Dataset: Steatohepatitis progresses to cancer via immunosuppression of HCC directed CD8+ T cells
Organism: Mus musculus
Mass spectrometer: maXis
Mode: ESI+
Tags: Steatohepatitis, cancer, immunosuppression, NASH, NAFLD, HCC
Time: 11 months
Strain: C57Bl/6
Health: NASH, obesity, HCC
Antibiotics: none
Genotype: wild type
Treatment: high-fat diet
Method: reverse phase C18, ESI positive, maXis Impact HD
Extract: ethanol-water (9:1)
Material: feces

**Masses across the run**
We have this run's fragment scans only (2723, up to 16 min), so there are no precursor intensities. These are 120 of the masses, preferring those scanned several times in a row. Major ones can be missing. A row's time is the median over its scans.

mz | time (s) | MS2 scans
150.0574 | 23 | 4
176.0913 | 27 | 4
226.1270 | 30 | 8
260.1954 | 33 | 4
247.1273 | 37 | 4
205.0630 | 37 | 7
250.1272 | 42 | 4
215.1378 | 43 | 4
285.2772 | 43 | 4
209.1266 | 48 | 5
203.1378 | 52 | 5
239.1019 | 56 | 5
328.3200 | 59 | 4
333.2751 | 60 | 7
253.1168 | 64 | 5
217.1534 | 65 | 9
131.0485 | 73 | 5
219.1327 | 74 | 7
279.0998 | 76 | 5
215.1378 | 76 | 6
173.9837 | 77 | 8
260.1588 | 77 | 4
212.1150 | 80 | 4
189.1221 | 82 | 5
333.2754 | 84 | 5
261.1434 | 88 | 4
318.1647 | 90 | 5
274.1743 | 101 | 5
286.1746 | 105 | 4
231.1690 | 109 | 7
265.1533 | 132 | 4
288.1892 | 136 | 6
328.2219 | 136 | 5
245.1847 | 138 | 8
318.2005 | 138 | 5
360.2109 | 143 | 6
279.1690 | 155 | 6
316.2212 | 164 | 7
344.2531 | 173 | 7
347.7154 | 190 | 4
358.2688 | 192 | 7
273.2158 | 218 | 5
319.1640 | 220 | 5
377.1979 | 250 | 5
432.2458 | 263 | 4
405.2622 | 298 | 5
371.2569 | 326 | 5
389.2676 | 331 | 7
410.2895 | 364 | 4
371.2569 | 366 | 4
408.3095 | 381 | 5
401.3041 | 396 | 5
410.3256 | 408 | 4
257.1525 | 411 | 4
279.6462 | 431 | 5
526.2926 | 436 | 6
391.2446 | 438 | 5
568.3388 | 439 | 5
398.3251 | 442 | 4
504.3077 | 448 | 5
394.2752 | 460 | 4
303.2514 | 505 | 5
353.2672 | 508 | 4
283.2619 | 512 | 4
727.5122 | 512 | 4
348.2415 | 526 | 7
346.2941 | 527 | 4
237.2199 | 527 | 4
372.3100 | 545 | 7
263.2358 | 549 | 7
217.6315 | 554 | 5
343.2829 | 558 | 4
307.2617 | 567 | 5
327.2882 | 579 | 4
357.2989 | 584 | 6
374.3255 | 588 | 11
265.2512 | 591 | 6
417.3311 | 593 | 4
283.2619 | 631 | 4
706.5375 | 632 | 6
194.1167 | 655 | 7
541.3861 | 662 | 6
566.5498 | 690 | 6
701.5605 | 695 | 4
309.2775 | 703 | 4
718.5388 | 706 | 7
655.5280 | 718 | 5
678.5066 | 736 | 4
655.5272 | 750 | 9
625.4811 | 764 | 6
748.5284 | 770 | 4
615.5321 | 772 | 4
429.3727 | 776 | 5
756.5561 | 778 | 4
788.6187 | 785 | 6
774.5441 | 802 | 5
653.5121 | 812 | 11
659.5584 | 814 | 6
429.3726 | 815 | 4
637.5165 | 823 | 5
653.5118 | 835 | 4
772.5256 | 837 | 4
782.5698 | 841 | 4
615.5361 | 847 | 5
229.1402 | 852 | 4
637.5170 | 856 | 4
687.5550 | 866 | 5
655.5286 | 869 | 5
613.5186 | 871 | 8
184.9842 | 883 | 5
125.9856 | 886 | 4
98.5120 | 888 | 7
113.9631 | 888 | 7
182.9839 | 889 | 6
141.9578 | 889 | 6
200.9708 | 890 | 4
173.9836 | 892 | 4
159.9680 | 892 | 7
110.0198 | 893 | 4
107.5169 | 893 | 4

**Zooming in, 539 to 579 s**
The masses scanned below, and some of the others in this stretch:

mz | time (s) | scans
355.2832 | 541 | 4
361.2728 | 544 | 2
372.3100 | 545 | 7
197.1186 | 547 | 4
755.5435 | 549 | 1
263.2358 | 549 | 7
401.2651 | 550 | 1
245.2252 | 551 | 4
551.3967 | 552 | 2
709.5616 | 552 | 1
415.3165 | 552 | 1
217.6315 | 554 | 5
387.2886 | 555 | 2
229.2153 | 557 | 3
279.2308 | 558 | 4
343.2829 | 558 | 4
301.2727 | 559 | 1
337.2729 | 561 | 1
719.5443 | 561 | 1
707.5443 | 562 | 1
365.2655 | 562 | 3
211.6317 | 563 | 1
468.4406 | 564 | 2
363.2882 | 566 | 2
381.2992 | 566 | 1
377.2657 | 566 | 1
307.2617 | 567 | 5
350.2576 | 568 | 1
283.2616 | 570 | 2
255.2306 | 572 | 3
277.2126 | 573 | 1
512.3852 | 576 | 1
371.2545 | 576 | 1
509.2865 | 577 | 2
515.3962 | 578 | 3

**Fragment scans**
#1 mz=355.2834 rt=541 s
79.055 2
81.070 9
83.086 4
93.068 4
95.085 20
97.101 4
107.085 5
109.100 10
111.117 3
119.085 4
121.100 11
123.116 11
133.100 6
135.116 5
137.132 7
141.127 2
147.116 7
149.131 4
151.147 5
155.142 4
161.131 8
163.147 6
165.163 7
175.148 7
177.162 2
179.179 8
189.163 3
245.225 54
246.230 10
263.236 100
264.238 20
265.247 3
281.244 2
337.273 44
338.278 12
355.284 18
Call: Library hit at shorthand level: MG 18:2 | C21H38O4 | [M+H]+. Class: monoacylglycerol.
Annotated peaks: 79.055: C6H7+ | 81.070: C6H9+ | 83.086: C6H11+ | 93.068: C7H9+ | 95.085: C7H11+ | 97.101: C7H13+ | 107.085: C8H11+ | 109.100: C8H13+ | 111.117: C8H15+ | 119.085: C9H11+ | 121.100: C9H13+ | 123.116: C9H15+ | 133.100: C10H13+ | 135.116: C10H15+ | 137.132: C10H17+ | 141.127: C9H17O+ | 147.116: C11H15+ | 149.131: C11H17+ | 151.147: C11H19+ | 155.142: C10H19O+ | 161.131: C12H17+ | 163.147: C12H19+ (C9H20O4 lost) | 165.163: C12H21+ (C9H18O4 lost) | 175.148: C13H19+ | 177.162: C13H21+ (C8H18O4 lost) | 179.179: C13H23+ (C8H16O4 lost) | 189.163: C14H21+ | 245.225: C18H29+ | 263.236: C18H31O+ (C3H8O3 lost) | 281.244: C18H33O2+ (C3H6O2 lost) | 337.273: C21H37O3+ (H2O lost) | 355.284: C21H39O4+ precursor

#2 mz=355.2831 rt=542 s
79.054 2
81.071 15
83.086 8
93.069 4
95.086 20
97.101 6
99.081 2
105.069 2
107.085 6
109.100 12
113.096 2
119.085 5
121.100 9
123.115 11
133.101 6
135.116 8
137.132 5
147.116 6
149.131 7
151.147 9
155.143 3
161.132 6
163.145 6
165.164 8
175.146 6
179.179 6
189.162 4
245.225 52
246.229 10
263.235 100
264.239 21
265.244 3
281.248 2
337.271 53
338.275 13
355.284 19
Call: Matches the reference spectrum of MG 18:2: C21H38O4, ion [M+H]+.
Annotated peaks: 79.054: C6H7+ | 81.071: C6H9+ | 83.086: C6H11+ | 93.069: C7H9+ | 95.086: C7H11+ | 97.101: C7H13+ | 99.081: C6H11O+ | 105.069: C8H9+ | 107.085: C8H11+ | 109.100: C8H13+ | 113.096: C7H13O+ | 119.085: C9H11+ | 121.100: C9H13+ | 123.115: C9H15+ | 133.101: C10H13+ | 135.116: C10H15+ | 137.132: C10H17+ | 147.116: C11H15+ | 149.131: C11H17+ | 151.147: C11H19+ | 155.143: C10H19O+ | 161.132: C12H17+ | 165.164: C12H21+ (C9H18O4 lost) | 179.179: C13H23+ (C8H16O4 lost) | 189.162: C14H21+ | 245.225: C18H29+ | 263.235: C18H31O+ (C3H8O3 lost) | 281.248: C18H33O2+ (C3H6O2 lost) | 337.271: C21H37O3+ (H2O lost) | 355.284: C21H39O4+ precursor

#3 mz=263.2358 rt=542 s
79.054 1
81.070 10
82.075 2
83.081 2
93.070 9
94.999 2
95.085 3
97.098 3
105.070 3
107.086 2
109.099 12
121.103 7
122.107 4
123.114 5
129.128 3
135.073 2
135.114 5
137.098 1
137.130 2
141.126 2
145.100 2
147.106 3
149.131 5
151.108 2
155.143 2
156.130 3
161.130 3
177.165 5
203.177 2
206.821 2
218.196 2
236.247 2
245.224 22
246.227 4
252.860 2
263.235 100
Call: Composition C18H31O+; not identified further. May be an in-source fragment.
Annotated peaks: 79.054: C6H7+ (C12H24O lost) | 81.070: C6H9+ (C12H22O lost) | 93.070: C7H9+ (C11H22O lost) | 95.085: C7H11+ (C11H20O lost) | 105.070: C8H9+ (C10H22O lost) | 107.086: C8H11+ (C10H20O lost) | 129.128: C8H17O+ (C10H14 lost) | 141.126: C9H17O+ (C9H14 lost) | 149.131: C11H17+ (C7H14O lost) | 155.143: C10H19O+ (C8H12 lost) | 203.177: C15H23+ (C3H8O lost) | 245.224: C18H29+ (H2O lost) | 263.235: C18H31O+ precursor

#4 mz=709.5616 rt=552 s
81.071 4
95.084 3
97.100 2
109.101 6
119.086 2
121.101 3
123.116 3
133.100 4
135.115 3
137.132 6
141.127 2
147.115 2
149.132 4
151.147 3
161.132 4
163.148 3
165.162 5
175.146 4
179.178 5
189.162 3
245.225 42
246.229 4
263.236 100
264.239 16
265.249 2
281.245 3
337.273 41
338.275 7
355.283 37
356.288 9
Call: Composition C42H77O8+; not identified further.
Annotated peaks: 109.101: C8H13+ | 137.132: C10H17+ | 161.132: C12H17+ | 165.162: C12H21+ | 179.178: C13H23+ | 245.225: C18H29+ | 263.236: C18H31O+ | 337.273: C21H37O3+ | 355.283: C21H39O4+

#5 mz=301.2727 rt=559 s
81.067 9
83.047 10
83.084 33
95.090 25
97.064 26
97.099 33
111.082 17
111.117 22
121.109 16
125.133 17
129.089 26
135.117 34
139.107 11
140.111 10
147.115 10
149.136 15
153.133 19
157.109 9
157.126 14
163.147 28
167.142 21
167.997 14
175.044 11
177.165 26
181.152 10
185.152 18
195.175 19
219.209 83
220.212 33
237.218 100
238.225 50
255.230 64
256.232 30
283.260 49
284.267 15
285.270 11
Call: C18H37O3+; most likely C18H36O3 as [M+H]+. No structure assigned. Likely class: Fatty Acyls.
Annotated peaks: 83.047: C5H7O+ | 83.084: C6H11+ | 97.064: C6H9O+ | 97.099: C7H13+ | 111.117: C8H15+ (C10H22O3 lost) | 125.133: C9H17+ (C9H20O3 lost) | 135.117: C10H15+ | 147.115: C11H15+ | 163.147: C12H19+ | 185.152: C11H21O2+ (C7H16O lost) | 219.209: C16H27+ | 237.218: C16H29O+ | 255.230: C16H31O2+ (C2H6O lost) | 283.260: C18H35O2+ (H2O lost)
Structure candidates for C18H36O3 [M+H]+, most likely first: ethyl 10-hydroxyhexadecanoate, CCCCCCC(O)CCCCCCCCC(=O)OCC, p=0.06 | ethyl 11-hydroxyhexadecanoate, CCCCCC(O)CCCCCCCCCC(=O)OCC, p=0.05 | ethyl 16-hydroxyhexadecanoate, CCOC(=O)CCCCCCCCCCCCCCCO, p=0.04 | none of these, p=0.85

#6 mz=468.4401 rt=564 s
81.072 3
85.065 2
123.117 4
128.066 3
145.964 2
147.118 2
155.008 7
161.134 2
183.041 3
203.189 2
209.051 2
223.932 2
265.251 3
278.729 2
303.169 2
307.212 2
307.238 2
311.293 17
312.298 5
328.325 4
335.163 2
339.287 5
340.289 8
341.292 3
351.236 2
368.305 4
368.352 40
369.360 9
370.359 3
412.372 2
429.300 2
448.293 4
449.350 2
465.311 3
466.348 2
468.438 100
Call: Best ion formula, uncertain: C29H58NO3+.
Annotated peaks: 85.065: C5H9O+ | 123.117: C9H15+ | 265.251: C18H33O+ | 311.293: C20H39O2+ (C9H19NO lost) | 339.287: C21H39O3+ (C8H19N lost) | 368.352: C23H46NO2+ (C6H12O lost) | 468.438: C29H58NO3+ precursor
Structure candidates for C29H57NO3 [M+H]+, most likely first: CCCCCCCCCCCCCCCCCC(=O)OCCN1C(C)(C)CC(O)CC1(C)C, p=0.19 | CCCCCCCCCCCCCCCCCCOC(=O)CN1C(C)(C)CC(O)CC1(C)C, p=0.05 | none of these, p=0.76

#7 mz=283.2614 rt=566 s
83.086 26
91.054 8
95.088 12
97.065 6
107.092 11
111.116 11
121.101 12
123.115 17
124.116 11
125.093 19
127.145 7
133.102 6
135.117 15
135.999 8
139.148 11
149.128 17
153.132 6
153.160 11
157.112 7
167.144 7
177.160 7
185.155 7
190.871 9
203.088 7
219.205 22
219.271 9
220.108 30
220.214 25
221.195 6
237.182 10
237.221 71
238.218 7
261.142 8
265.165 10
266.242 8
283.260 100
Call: Likely the lipid FA 16:1 ethyl ester (C18H34O2, [M+H]+).

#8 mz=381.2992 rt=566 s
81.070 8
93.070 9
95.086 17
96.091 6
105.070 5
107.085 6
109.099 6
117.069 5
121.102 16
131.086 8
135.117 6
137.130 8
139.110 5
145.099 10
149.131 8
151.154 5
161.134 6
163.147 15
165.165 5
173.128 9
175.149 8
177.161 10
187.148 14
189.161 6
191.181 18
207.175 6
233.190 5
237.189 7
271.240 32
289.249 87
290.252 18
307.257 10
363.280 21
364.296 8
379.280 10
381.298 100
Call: A weak lead: MG 20:3, C23H40O4, [M+H]+. This scan alone may not settle the call.
Annotated peaks: 81.070: C6H9+ | 93.070: C7H9+ | 95.086: C7H11+ | 105.070: C8H9+ | 107.085: C8H11+ | 117.069: C9H9+ | 121.102: C9H13+ | 131.086: C10H11+ | 135.117: C10H15+ | 139.110: C9H15O+ | 149.131: C11H17+ | 163.147: C12H19+ | 175.149: C13H19+ | 187.148: C14H19+ | 207.175: C14H23O+ (C9H18O3 lost) | 233.190: C16H25O+ (C7H16O3 lost) | 271.240: C20H31+ | 289.249: C20H33O+ (C3H8O3 lost) | 381.298: C23H41O4+ precursor

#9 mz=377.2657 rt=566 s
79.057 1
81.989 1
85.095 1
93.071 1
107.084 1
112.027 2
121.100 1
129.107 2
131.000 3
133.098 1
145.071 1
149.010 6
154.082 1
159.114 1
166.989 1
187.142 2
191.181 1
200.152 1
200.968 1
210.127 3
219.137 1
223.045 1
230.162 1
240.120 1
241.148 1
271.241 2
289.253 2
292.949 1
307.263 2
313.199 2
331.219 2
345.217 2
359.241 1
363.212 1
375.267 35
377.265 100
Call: Composition C21H38NaO4+; not identified further. This ion alone may not settle the call.

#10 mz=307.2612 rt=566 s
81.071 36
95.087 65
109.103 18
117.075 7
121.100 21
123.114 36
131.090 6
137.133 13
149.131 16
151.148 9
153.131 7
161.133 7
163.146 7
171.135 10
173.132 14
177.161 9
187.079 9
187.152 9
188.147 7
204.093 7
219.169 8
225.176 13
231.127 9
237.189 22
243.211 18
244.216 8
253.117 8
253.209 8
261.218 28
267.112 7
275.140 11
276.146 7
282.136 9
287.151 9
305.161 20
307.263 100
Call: Composition C20H35O2+; not identified further.

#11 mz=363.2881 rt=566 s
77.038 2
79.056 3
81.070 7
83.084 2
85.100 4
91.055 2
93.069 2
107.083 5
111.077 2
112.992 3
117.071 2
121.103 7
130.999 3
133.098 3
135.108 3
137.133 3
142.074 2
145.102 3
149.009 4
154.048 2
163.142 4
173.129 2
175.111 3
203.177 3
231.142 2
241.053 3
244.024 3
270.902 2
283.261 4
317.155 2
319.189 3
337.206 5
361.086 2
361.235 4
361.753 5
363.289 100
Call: Best ion formula, uncertain: C23H39O3+.

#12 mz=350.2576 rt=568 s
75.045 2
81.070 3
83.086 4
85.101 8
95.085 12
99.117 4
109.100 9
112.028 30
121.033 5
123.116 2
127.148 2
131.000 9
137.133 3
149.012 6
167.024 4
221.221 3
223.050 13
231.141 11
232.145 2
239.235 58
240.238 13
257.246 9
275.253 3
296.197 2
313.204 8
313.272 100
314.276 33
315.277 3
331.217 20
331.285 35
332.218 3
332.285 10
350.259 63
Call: Fragments with one fitting formula: 95.085 C7H11+, 85.101 C6H13+. No confident formula. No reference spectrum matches.

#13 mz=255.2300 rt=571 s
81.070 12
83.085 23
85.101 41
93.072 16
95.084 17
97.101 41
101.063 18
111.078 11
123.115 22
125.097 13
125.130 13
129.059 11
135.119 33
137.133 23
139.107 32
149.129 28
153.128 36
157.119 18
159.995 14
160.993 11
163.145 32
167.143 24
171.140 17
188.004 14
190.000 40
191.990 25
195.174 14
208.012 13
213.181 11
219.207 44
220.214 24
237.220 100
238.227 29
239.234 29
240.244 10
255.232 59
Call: Composition C16H31O2+; not identified further.

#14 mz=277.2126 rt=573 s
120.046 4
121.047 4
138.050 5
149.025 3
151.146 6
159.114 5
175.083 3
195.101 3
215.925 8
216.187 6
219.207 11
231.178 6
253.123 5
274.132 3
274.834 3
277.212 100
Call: Composition C16H30NaO2+; not identified further. This ion alone may not settle the call.

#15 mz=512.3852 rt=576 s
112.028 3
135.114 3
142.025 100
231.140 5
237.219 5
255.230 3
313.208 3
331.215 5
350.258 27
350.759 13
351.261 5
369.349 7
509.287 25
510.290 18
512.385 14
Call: Best ion formula, uncertain: C29H55NO4P+. This scan alone may not settle the call.
Annotated peaks: 142.025: C2H9NO4P+ | 237.219: C16H29O+ | 369.349: C27H45+ | 512.385: C29H55NO4P+ precursor

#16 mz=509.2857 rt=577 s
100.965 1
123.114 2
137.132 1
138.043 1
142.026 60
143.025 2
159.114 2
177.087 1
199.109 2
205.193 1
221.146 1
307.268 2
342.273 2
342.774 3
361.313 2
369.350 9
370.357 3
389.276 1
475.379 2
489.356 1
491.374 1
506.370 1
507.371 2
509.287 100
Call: Composition C29H42NaO6+; not identified further. This ion alone may not settle the call.

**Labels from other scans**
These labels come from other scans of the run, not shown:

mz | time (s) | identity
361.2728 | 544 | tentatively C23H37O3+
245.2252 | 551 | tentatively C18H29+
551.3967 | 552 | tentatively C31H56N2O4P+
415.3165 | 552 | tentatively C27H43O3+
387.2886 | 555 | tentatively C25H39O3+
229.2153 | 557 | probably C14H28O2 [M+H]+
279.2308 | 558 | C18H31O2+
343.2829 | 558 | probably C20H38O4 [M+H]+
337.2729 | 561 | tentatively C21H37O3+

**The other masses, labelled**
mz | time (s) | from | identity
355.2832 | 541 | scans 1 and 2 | putatively MG 18:2, C21H38O4 [M+H]+
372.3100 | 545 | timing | probably [M+NH4]+ of the molecule that gives 355.2832 (putatively MG 18:2)
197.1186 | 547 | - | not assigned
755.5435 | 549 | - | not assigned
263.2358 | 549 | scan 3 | C18H31O+
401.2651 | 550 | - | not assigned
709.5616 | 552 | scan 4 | C42H77O8+
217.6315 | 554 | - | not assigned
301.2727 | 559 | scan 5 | probably C18H36O3 [M+H]+
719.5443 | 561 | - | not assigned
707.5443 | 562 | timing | probably [2M+Na]+ of the molecule that gives 343.2829 (C20H38O4)
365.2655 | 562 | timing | probably [M+Na]+ of the molecule that gives 343.2829 (C20H38O4)
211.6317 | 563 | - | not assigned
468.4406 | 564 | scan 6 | tentatively C29H58NO3+
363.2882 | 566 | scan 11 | tentatively C23H39O3+
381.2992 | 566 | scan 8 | tentatively MG 20:3, C23H40O4 [M+H]+
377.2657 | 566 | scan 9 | probably C21H38NaO4+
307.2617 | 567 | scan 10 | probably C20H35O2+
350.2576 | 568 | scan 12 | not assigned
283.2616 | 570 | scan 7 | likely FA 16:1 ethyl ester, C18H34O2 [M+H]+
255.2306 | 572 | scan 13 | probably C16H31O2+
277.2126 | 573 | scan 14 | probably C16H30NaO2+
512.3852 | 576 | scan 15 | tentatively C29H55NO4P+
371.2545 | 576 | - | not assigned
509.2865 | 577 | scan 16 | probably C29H42NaO6+
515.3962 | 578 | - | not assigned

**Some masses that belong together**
- At 541 s, 2 masses probably come from one molecule, putatively MG 18:2 (C21H38O4): 355.2832 [M+H]+ and 372.3100 [M+NH4]+.
- At 558 s, 3 masses probably come from one molecule, C20H38O4: 343.2829 [M+H]+, 365.2655 [M+Na]+ and 707.5443 [2M+Na]+.